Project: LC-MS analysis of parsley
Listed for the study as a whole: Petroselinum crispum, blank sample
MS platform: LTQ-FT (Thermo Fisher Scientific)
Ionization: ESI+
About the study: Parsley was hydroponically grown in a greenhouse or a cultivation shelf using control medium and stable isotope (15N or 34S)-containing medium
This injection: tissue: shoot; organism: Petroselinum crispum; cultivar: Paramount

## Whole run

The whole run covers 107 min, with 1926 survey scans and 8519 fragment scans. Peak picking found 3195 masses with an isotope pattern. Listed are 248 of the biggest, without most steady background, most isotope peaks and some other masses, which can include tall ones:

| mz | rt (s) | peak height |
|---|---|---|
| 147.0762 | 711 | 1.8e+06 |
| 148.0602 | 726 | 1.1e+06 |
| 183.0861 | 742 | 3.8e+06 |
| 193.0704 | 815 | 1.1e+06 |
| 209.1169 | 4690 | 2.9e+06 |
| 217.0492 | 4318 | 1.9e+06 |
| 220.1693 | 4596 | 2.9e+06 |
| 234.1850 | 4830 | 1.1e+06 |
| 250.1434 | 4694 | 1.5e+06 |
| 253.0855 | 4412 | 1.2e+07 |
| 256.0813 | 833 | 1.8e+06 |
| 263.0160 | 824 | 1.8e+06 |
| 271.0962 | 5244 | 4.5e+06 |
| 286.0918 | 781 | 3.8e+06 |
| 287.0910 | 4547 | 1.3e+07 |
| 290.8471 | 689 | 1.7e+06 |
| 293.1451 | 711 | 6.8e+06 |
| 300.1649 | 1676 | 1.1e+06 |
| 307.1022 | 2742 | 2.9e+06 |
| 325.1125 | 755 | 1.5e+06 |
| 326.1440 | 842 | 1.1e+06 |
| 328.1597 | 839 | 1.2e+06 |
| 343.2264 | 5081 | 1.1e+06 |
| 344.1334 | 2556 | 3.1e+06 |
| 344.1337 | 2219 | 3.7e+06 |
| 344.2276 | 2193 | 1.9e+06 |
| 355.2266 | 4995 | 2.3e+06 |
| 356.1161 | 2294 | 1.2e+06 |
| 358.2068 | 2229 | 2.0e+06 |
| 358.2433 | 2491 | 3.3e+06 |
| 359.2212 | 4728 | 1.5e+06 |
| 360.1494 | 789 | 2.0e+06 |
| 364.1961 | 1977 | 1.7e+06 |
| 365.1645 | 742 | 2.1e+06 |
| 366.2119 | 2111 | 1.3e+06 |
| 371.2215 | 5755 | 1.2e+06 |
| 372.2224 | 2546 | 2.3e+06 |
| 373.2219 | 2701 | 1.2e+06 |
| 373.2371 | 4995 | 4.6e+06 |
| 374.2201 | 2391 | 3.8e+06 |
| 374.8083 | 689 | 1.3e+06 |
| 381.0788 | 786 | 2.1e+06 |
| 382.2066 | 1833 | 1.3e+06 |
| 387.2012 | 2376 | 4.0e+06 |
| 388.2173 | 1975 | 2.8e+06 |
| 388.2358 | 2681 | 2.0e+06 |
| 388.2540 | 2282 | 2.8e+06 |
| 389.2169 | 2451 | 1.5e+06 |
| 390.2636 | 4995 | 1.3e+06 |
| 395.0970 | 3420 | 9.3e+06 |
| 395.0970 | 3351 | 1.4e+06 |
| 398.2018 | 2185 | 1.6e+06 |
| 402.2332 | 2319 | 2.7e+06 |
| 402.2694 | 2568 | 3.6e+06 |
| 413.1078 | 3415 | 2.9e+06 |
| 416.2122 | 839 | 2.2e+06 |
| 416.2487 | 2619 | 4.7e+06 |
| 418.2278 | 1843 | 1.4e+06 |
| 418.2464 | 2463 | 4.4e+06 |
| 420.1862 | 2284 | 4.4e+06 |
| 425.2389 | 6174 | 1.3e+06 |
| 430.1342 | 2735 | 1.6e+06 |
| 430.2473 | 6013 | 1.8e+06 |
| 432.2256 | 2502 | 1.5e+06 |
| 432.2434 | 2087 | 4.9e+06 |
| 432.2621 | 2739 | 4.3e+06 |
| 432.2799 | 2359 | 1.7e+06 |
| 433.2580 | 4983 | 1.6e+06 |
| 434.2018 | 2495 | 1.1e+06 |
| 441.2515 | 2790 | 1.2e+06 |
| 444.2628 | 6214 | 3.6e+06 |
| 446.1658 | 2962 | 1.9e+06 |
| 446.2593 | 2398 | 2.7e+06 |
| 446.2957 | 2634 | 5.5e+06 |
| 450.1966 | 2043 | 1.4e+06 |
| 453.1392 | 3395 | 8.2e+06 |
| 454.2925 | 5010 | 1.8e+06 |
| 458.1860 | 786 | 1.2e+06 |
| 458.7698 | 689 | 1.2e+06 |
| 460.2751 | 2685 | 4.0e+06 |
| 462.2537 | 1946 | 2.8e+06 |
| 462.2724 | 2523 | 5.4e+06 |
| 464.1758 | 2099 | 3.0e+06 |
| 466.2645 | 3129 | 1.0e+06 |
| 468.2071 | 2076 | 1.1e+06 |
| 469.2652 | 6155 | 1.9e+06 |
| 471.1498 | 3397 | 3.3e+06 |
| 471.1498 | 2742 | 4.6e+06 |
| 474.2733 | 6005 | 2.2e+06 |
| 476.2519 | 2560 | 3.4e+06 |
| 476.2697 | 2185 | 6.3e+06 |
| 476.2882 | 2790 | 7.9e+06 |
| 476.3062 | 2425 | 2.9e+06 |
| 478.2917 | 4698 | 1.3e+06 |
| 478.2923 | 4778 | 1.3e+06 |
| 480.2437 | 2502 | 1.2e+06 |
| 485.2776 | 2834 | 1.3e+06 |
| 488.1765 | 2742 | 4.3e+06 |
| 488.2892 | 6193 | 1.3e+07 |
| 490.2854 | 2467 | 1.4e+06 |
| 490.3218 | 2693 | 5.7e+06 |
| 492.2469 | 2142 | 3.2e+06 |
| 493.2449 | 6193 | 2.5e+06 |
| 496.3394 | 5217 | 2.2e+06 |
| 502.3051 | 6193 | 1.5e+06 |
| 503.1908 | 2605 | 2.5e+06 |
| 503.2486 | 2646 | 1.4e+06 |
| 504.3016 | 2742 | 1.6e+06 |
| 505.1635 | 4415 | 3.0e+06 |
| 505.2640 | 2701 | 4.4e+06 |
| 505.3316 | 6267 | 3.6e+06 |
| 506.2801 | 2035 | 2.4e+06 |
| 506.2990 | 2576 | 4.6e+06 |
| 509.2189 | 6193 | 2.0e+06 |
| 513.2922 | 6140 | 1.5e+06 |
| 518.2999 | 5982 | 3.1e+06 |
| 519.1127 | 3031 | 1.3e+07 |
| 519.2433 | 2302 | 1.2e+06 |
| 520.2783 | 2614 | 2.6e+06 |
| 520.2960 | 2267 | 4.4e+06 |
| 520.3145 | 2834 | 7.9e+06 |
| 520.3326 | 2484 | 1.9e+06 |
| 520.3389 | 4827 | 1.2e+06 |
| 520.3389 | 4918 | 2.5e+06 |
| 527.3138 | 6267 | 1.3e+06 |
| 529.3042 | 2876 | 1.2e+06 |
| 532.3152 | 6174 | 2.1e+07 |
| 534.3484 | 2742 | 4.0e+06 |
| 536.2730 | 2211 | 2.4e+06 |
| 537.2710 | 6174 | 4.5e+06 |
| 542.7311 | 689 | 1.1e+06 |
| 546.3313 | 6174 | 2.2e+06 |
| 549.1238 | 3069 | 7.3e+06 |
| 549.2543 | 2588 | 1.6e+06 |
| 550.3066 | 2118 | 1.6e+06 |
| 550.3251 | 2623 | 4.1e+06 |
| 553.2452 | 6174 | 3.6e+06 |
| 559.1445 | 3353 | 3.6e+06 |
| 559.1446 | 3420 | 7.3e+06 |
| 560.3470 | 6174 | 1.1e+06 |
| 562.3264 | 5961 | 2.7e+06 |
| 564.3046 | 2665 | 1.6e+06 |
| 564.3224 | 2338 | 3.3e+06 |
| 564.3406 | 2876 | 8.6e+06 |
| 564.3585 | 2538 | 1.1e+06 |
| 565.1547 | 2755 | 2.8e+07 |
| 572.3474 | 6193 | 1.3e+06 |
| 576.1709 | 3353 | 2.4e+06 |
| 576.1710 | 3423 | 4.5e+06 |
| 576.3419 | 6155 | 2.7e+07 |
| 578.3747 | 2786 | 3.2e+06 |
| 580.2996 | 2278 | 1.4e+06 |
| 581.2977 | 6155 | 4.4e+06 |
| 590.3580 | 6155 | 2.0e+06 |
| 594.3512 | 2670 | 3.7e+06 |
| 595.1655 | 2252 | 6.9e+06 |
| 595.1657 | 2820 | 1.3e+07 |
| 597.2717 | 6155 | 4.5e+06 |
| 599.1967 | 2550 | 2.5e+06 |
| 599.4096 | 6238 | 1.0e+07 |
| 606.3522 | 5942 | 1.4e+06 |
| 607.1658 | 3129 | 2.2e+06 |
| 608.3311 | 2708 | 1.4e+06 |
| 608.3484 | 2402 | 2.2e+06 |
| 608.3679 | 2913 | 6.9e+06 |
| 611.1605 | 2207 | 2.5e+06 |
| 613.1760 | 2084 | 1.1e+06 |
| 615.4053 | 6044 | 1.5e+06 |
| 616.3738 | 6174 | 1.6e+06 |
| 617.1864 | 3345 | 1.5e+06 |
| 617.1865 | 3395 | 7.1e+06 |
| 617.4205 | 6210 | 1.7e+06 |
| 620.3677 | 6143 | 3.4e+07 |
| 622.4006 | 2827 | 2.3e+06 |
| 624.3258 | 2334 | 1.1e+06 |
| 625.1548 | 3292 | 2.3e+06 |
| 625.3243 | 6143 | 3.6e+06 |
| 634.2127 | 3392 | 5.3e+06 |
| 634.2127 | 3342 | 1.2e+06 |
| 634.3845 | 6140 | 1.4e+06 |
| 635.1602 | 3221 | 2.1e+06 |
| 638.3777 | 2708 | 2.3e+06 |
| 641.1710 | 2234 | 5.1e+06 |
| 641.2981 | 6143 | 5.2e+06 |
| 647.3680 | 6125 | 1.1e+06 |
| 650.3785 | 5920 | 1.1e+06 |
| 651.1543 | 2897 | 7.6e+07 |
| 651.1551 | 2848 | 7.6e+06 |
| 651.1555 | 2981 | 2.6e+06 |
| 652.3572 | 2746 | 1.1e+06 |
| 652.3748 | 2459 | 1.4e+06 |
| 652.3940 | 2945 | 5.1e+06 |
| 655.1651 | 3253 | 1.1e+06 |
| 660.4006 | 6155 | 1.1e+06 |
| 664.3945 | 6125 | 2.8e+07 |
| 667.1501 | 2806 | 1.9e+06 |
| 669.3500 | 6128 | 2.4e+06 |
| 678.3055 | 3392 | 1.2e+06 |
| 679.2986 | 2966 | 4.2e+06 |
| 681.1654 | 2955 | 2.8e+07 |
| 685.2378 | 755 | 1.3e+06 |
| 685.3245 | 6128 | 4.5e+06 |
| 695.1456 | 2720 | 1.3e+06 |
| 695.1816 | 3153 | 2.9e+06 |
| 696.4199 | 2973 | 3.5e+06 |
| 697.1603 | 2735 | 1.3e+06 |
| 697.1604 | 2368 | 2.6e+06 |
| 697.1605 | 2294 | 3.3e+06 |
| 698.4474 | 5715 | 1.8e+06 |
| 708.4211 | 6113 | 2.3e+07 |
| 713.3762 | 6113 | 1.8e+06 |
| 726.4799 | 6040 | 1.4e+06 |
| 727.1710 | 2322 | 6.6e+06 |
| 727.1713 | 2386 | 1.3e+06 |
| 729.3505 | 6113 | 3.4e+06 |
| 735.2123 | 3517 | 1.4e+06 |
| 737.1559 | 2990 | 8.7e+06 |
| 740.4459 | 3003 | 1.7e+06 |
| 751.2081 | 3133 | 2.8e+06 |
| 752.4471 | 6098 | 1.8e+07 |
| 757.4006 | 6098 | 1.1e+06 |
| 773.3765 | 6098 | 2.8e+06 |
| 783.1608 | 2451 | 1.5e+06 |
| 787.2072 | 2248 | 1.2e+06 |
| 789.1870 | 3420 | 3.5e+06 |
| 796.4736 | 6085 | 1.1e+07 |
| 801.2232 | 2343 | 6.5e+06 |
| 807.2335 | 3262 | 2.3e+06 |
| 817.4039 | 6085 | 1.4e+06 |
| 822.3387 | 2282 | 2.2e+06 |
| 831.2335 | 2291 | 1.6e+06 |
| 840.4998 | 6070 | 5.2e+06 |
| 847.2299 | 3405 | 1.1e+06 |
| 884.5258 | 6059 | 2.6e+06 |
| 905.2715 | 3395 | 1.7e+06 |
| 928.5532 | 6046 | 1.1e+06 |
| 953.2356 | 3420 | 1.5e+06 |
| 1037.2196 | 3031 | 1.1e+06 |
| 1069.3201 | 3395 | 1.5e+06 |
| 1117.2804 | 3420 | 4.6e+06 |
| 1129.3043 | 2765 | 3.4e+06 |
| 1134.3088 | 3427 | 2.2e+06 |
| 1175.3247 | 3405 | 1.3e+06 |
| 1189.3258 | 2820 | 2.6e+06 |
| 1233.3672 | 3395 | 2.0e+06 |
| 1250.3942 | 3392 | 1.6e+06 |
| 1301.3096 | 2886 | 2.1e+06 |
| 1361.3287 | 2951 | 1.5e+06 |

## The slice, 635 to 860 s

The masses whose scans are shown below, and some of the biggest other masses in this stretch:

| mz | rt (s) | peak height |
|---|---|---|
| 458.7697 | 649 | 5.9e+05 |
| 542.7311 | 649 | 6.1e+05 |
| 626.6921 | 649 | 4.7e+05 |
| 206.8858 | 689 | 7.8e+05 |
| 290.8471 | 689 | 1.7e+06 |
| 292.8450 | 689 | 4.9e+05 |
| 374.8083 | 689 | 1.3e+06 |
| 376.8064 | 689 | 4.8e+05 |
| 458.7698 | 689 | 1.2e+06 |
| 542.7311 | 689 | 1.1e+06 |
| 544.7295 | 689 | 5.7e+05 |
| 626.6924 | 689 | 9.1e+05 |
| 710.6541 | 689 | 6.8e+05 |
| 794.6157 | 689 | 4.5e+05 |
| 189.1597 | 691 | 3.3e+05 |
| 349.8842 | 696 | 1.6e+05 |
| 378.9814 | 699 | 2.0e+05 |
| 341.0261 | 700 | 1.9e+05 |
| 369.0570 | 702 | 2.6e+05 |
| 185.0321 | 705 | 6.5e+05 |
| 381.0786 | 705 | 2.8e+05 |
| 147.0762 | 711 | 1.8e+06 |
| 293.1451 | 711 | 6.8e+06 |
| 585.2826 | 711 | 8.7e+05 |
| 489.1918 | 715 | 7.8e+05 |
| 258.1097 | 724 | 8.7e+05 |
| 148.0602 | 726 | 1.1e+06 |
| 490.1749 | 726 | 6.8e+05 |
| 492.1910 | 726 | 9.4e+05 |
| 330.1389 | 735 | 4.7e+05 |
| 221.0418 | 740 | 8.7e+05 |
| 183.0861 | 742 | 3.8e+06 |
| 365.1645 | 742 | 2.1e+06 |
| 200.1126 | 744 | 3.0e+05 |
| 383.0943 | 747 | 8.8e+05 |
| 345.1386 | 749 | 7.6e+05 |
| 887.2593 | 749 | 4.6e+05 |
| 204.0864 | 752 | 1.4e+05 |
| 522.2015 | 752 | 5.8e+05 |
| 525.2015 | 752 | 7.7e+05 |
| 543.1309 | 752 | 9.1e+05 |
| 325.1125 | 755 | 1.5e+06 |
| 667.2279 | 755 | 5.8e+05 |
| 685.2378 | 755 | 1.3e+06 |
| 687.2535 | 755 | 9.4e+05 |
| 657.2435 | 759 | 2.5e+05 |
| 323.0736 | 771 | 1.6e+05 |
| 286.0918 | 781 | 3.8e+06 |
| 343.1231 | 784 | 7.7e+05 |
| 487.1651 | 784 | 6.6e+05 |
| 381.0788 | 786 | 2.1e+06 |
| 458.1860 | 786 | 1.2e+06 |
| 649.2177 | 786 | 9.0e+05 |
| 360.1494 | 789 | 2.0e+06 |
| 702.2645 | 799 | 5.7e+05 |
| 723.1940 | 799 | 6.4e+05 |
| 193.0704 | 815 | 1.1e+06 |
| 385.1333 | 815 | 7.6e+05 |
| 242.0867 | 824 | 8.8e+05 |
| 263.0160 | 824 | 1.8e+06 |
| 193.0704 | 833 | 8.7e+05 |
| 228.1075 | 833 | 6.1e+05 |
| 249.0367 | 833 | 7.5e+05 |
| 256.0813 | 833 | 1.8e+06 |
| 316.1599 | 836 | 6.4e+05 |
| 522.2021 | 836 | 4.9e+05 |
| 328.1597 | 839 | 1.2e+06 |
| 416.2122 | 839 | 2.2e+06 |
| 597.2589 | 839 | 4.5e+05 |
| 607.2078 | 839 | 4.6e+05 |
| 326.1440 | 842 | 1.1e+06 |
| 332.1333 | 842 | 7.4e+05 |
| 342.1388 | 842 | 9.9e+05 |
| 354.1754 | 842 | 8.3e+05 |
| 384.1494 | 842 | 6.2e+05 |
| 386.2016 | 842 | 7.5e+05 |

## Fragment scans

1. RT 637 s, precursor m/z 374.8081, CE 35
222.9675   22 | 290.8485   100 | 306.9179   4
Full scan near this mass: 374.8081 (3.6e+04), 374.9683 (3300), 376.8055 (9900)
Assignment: Reads as inorganic or metal-containing ion. (p = 0.65)

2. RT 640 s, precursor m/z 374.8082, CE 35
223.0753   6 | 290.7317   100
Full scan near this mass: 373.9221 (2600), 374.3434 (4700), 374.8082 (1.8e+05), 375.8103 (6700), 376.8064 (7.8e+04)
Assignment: Reads as inorganic or metal-containing ion. (p = 0.65)

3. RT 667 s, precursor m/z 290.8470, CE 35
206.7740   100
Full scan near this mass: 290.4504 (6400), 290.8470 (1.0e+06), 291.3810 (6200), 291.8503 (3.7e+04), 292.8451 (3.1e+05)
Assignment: Reads as inorganic or metal-containing ion. This scan alone may not settle the call. (p = 0.78)

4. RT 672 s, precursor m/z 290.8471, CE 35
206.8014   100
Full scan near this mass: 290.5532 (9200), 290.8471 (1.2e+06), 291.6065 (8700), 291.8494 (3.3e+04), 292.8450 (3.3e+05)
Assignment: Reads as inorganic or metal-containing ion. This scan alone may not settle the call. (p = 0.78)

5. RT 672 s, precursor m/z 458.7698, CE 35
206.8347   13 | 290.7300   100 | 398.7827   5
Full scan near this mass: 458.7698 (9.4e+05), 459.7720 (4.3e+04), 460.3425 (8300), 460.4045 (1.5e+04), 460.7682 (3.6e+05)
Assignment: Reads as inorganic or metal-containing ion. This scan alone may not settle the call. (p = 0.78)

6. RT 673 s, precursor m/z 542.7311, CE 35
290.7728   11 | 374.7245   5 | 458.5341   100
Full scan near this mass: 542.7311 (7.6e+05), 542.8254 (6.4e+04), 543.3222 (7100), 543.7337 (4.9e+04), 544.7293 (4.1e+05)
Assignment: Reads as inorganic or metal-containing ion. (p = 0.65)

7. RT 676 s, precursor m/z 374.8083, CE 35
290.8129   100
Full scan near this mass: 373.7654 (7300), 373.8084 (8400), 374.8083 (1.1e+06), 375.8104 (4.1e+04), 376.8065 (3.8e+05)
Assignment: Reads as inorganic or metal-containing ion. (p = 0.65)

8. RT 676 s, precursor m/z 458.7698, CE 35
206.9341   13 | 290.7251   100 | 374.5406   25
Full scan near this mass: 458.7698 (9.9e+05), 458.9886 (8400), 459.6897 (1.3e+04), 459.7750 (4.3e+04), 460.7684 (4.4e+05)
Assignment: Reads as inorganic or metal-containing ion. This scan alone may not settle the call. (p = 0.78)

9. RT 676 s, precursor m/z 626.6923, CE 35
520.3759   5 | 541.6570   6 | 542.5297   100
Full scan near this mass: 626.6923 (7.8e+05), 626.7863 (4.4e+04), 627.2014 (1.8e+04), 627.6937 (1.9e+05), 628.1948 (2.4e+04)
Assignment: Reads as inorganic or metal-containing ion. (p = 0.65)

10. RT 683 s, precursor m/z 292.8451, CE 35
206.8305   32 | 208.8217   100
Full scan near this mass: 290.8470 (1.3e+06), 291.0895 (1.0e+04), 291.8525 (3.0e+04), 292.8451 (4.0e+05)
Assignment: Reads as inorganic or metal-containing ion. (p = 0.65)

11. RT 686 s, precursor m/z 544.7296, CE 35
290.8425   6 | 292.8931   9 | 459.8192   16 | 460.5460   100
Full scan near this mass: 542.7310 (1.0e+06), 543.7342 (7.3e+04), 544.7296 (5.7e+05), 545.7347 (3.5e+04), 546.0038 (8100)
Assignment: Reads as inorganic or metal-containing ion. (p = 0.65)

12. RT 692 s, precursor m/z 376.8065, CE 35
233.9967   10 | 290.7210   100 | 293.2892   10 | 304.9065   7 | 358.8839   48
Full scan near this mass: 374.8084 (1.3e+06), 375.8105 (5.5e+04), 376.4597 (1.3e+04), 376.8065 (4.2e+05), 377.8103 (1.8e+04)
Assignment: Reads as inorganic or metal-containing ion. (p = 0.65)

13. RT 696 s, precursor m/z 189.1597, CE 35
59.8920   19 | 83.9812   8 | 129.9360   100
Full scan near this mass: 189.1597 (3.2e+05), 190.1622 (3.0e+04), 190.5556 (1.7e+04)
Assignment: Tentative composition C9H21N2O2+. Much of the strong signal is not assigned to this ion.

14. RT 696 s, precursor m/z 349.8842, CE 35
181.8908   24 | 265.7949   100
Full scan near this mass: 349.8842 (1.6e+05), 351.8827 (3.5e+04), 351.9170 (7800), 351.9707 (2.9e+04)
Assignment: Reads as inorganic or metal-containing ion. (p = 0.65)

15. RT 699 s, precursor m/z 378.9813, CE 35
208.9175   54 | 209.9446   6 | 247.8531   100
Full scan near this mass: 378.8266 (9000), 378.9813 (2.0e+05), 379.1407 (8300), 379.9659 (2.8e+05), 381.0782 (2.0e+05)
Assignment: Reads as inorganic or metal-containing ion. (p = 0.65)

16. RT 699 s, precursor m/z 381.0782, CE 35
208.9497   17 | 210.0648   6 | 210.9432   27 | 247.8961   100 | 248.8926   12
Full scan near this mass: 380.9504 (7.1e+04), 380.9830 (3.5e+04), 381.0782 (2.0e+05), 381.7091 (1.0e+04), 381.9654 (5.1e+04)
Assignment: Reads as inorganic or metal-containing ion. (p = 0.65)

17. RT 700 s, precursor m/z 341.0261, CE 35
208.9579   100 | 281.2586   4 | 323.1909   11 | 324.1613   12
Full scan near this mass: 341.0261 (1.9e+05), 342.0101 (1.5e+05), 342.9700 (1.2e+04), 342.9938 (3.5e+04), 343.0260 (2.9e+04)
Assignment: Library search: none. Tentative formulas, best first: C13H13N2O5S2+, score 0.12.

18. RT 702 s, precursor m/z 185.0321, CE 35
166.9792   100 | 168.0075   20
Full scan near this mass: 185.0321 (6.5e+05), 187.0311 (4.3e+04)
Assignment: Reads as inorganic or metal-containing ion. This scan alone may not settle the call. (p = 0.78)

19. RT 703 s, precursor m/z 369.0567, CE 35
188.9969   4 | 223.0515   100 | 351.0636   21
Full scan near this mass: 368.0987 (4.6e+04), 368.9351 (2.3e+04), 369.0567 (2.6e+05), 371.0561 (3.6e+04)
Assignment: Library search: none. Tentative formulas, best first: C11H15N4NaO7P+, score 0.29.

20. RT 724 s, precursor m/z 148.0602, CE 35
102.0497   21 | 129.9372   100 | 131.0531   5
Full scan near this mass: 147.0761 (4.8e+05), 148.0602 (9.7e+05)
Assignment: Tentative composition C5H10NO4+. This scan alone may not settle the call. Much of the strong signal is not assigned to this ion.

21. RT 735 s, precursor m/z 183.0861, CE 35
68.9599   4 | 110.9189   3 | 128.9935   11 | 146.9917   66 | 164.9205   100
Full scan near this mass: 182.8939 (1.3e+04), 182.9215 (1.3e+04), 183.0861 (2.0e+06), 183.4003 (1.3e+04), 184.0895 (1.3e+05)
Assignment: Tentative composition C6H15O6+. This scan alone may not settle the call. Much of the strong signal is not assigned to this ion.

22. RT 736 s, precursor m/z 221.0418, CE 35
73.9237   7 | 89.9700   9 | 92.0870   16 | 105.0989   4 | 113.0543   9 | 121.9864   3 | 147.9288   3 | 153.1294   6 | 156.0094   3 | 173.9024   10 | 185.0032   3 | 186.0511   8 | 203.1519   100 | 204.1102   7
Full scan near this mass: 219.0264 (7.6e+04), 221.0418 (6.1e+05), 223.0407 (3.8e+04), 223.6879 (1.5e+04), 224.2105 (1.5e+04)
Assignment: Tentative composition C6H14KO6+. This ion alone may not settle the call. Much of the strong signal is not assigned to this ion.

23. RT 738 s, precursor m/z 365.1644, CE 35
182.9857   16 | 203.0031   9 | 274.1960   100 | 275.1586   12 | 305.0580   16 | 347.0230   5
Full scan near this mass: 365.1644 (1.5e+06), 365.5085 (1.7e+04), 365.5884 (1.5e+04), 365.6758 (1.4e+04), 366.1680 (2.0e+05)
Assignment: Tentative composition C12H29O12+. This ion alone may not settle the call. Much of the strong signal is not assigned to this ion.

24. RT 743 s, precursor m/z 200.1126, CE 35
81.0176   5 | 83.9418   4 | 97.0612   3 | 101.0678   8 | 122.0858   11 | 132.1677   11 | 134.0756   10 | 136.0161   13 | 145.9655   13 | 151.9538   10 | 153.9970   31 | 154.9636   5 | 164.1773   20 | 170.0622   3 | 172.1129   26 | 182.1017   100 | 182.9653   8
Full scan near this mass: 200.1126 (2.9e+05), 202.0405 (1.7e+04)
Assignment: Elutes with scan 22, and together they fit one molecule, C6H14O6, as [M+K]+ there and [M+NH4]+ here. That would make the ion C6H18NO6+.

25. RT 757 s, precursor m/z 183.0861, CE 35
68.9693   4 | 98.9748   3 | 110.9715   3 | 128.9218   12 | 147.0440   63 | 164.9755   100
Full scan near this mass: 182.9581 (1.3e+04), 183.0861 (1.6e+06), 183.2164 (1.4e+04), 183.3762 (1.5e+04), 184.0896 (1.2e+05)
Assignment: This mass peaks at the same time as that of scan 22, and the two masses fit one molecule, C6H14O6, as [M+K]+ there and [M+H]+ here. The ion is then C6H15O6+.

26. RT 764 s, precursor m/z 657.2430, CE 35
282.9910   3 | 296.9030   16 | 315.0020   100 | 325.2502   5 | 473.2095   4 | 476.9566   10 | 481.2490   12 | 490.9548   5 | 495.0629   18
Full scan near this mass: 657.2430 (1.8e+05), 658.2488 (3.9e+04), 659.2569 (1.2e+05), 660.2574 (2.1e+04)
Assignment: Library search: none. Tentative formulas, best first: C27H47O14P2+, score 0.40.

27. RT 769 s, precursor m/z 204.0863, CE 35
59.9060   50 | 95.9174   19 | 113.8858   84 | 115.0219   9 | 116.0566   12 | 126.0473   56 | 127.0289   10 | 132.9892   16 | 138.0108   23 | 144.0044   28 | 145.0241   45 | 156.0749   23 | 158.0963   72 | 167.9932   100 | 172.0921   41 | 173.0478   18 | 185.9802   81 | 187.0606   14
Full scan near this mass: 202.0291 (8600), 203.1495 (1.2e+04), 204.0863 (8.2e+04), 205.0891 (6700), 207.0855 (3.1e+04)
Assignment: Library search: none. No confident formula. Neutral losses: NH3 to 187.0606.

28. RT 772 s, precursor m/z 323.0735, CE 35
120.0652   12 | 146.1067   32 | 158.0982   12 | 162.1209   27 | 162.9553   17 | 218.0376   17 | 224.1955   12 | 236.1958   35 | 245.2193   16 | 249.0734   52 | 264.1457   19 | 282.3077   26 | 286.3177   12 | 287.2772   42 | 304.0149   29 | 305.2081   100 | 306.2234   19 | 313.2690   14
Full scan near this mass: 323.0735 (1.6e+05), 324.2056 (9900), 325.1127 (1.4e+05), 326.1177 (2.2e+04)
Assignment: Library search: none. No confident formula. Neutral losses: C2H2O3 to 249.0734.

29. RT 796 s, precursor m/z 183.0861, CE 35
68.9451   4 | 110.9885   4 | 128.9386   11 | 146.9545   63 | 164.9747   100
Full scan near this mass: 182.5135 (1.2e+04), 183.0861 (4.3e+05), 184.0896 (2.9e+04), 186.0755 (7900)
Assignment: This mass peaks at the same time as that of scan 22, and the two masses fit one molecule, C6H14O6, as [M+K]+ there and [M+H]+ here. That would make the ion C6H15O6+.

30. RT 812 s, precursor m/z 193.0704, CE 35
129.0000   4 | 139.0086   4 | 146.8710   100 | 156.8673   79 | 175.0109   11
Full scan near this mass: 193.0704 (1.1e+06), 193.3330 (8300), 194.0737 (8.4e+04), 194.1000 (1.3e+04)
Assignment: Tentative composition C7H13O6+. This scan alone may not settle the call. Much of the strong signal is not assigned to this ion.

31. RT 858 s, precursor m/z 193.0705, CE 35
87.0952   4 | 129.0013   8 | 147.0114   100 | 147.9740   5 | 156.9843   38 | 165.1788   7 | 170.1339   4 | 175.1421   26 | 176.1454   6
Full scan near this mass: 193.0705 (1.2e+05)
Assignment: Tentative composition C7H13O6+. This scan alone may not settle the call. Much of the strong signal is not assigned to this ion.

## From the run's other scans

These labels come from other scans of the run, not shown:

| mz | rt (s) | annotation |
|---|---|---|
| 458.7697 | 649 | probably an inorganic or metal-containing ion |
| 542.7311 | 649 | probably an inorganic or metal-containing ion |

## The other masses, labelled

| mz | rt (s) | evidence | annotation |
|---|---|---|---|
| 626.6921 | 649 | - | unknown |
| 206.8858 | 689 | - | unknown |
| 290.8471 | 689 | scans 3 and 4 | probably an inorganic or metal-containing ion |
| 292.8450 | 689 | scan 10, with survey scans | probably an isotope peak of 290.8471 |
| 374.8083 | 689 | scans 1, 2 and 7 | probably an inorganic or metal-containing ion |
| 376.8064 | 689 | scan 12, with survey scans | probably an isotope peak of 374.8083 |
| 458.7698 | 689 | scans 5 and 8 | probably an inorganic or metal-containing ion |
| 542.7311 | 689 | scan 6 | probably an inorganic or metal-containing ion |
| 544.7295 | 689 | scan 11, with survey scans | probably an isotope peak of 542.7311 |
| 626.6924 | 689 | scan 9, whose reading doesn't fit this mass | unknown |
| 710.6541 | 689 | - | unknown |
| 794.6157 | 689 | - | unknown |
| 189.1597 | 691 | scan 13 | tentatively C9H21N2O2+ (the spectrum may be mixed) |
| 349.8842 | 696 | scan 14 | probably an inorganic or metal-containing ion |
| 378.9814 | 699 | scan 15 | probably an inorganic or metal-containing ion |
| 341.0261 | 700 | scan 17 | unknown |
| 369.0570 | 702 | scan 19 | unknown |
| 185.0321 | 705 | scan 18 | probably an inorganic or metal-containing ion |
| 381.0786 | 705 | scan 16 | probably an inorganic or metal-containing ion |
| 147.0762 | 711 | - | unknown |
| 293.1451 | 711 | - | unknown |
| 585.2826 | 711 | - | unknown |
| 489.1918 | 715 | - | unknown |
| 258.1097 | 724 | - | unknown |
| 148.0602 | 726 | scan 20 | tentatively C5H10NO4+ (the spectrum may be mixed) |
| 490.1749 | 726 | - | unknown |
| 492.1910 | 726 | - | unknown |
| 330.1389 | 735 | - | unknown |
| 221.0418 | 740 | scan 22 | tentatively C6H14KO6+ (the spectrum may be mixed), which with 183.0861 and 200.1126 fits [M+K]+ of C6H14O6 |
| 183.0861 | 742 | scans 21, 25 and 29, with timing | probably [M+H]+ of the molecule that gives 221.0418 (tentatively C6H14O6) |
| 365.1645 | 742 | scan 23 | tentatively C12H29O12+ (the spectrum may be mixed) |
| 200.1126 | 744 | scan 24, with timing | probably [M+NH4]+ of the molecule that gives 221.0418 (tentatively C6H14O6) |
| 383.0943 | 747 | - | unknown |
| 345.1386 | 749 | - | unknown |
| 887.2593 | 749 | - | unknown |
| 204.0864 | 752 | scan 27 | unknown |
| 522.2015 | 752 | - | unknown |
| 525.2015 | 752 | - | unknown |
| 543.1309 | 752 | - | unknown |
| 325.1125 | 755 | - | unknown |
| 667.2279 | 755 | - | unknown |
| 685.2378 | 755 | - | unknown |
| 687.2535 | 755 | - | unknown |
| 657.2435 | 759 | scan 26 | unknown |
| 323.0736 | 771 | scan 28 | unknown |
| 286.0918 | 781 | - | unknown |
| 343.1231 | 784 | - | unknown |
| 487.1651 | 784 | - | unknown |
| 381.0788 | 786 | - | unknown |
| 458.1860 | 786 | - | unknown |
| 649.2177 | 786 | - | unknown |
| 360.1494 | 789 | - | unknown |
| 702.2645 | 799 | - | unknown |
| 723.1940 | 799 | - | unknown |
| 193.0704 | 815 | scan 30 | tentatively C7H13O6+ (the spectrum may be mixed) |
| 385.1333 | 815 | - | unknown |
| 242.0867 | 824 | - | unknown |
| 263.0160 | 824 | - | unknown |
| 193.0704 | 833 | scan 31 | tentatively C7H13O6+ (the spectrum may be mixed) |
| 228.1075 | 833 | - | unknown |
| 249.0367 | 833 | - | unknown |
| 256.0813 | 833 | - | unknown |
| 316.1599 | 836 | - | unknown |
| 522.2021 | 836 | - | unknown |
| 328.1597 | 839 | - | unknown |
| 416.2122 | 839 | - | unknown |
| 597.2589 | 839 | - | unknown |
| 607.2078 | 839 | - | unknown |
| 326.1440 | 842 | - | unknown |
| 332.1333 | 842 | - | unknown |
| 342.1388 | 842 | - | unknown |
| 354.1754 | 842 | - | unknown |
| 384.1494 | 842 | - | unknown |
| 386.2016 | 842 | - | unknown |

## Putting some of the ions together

- At 740 s, 3 masses probably come from one molecule, C6H14O6: 221.0418 [M+K]+, 183.0861 [M+H]+ and 200.1126 [M+NH4]+.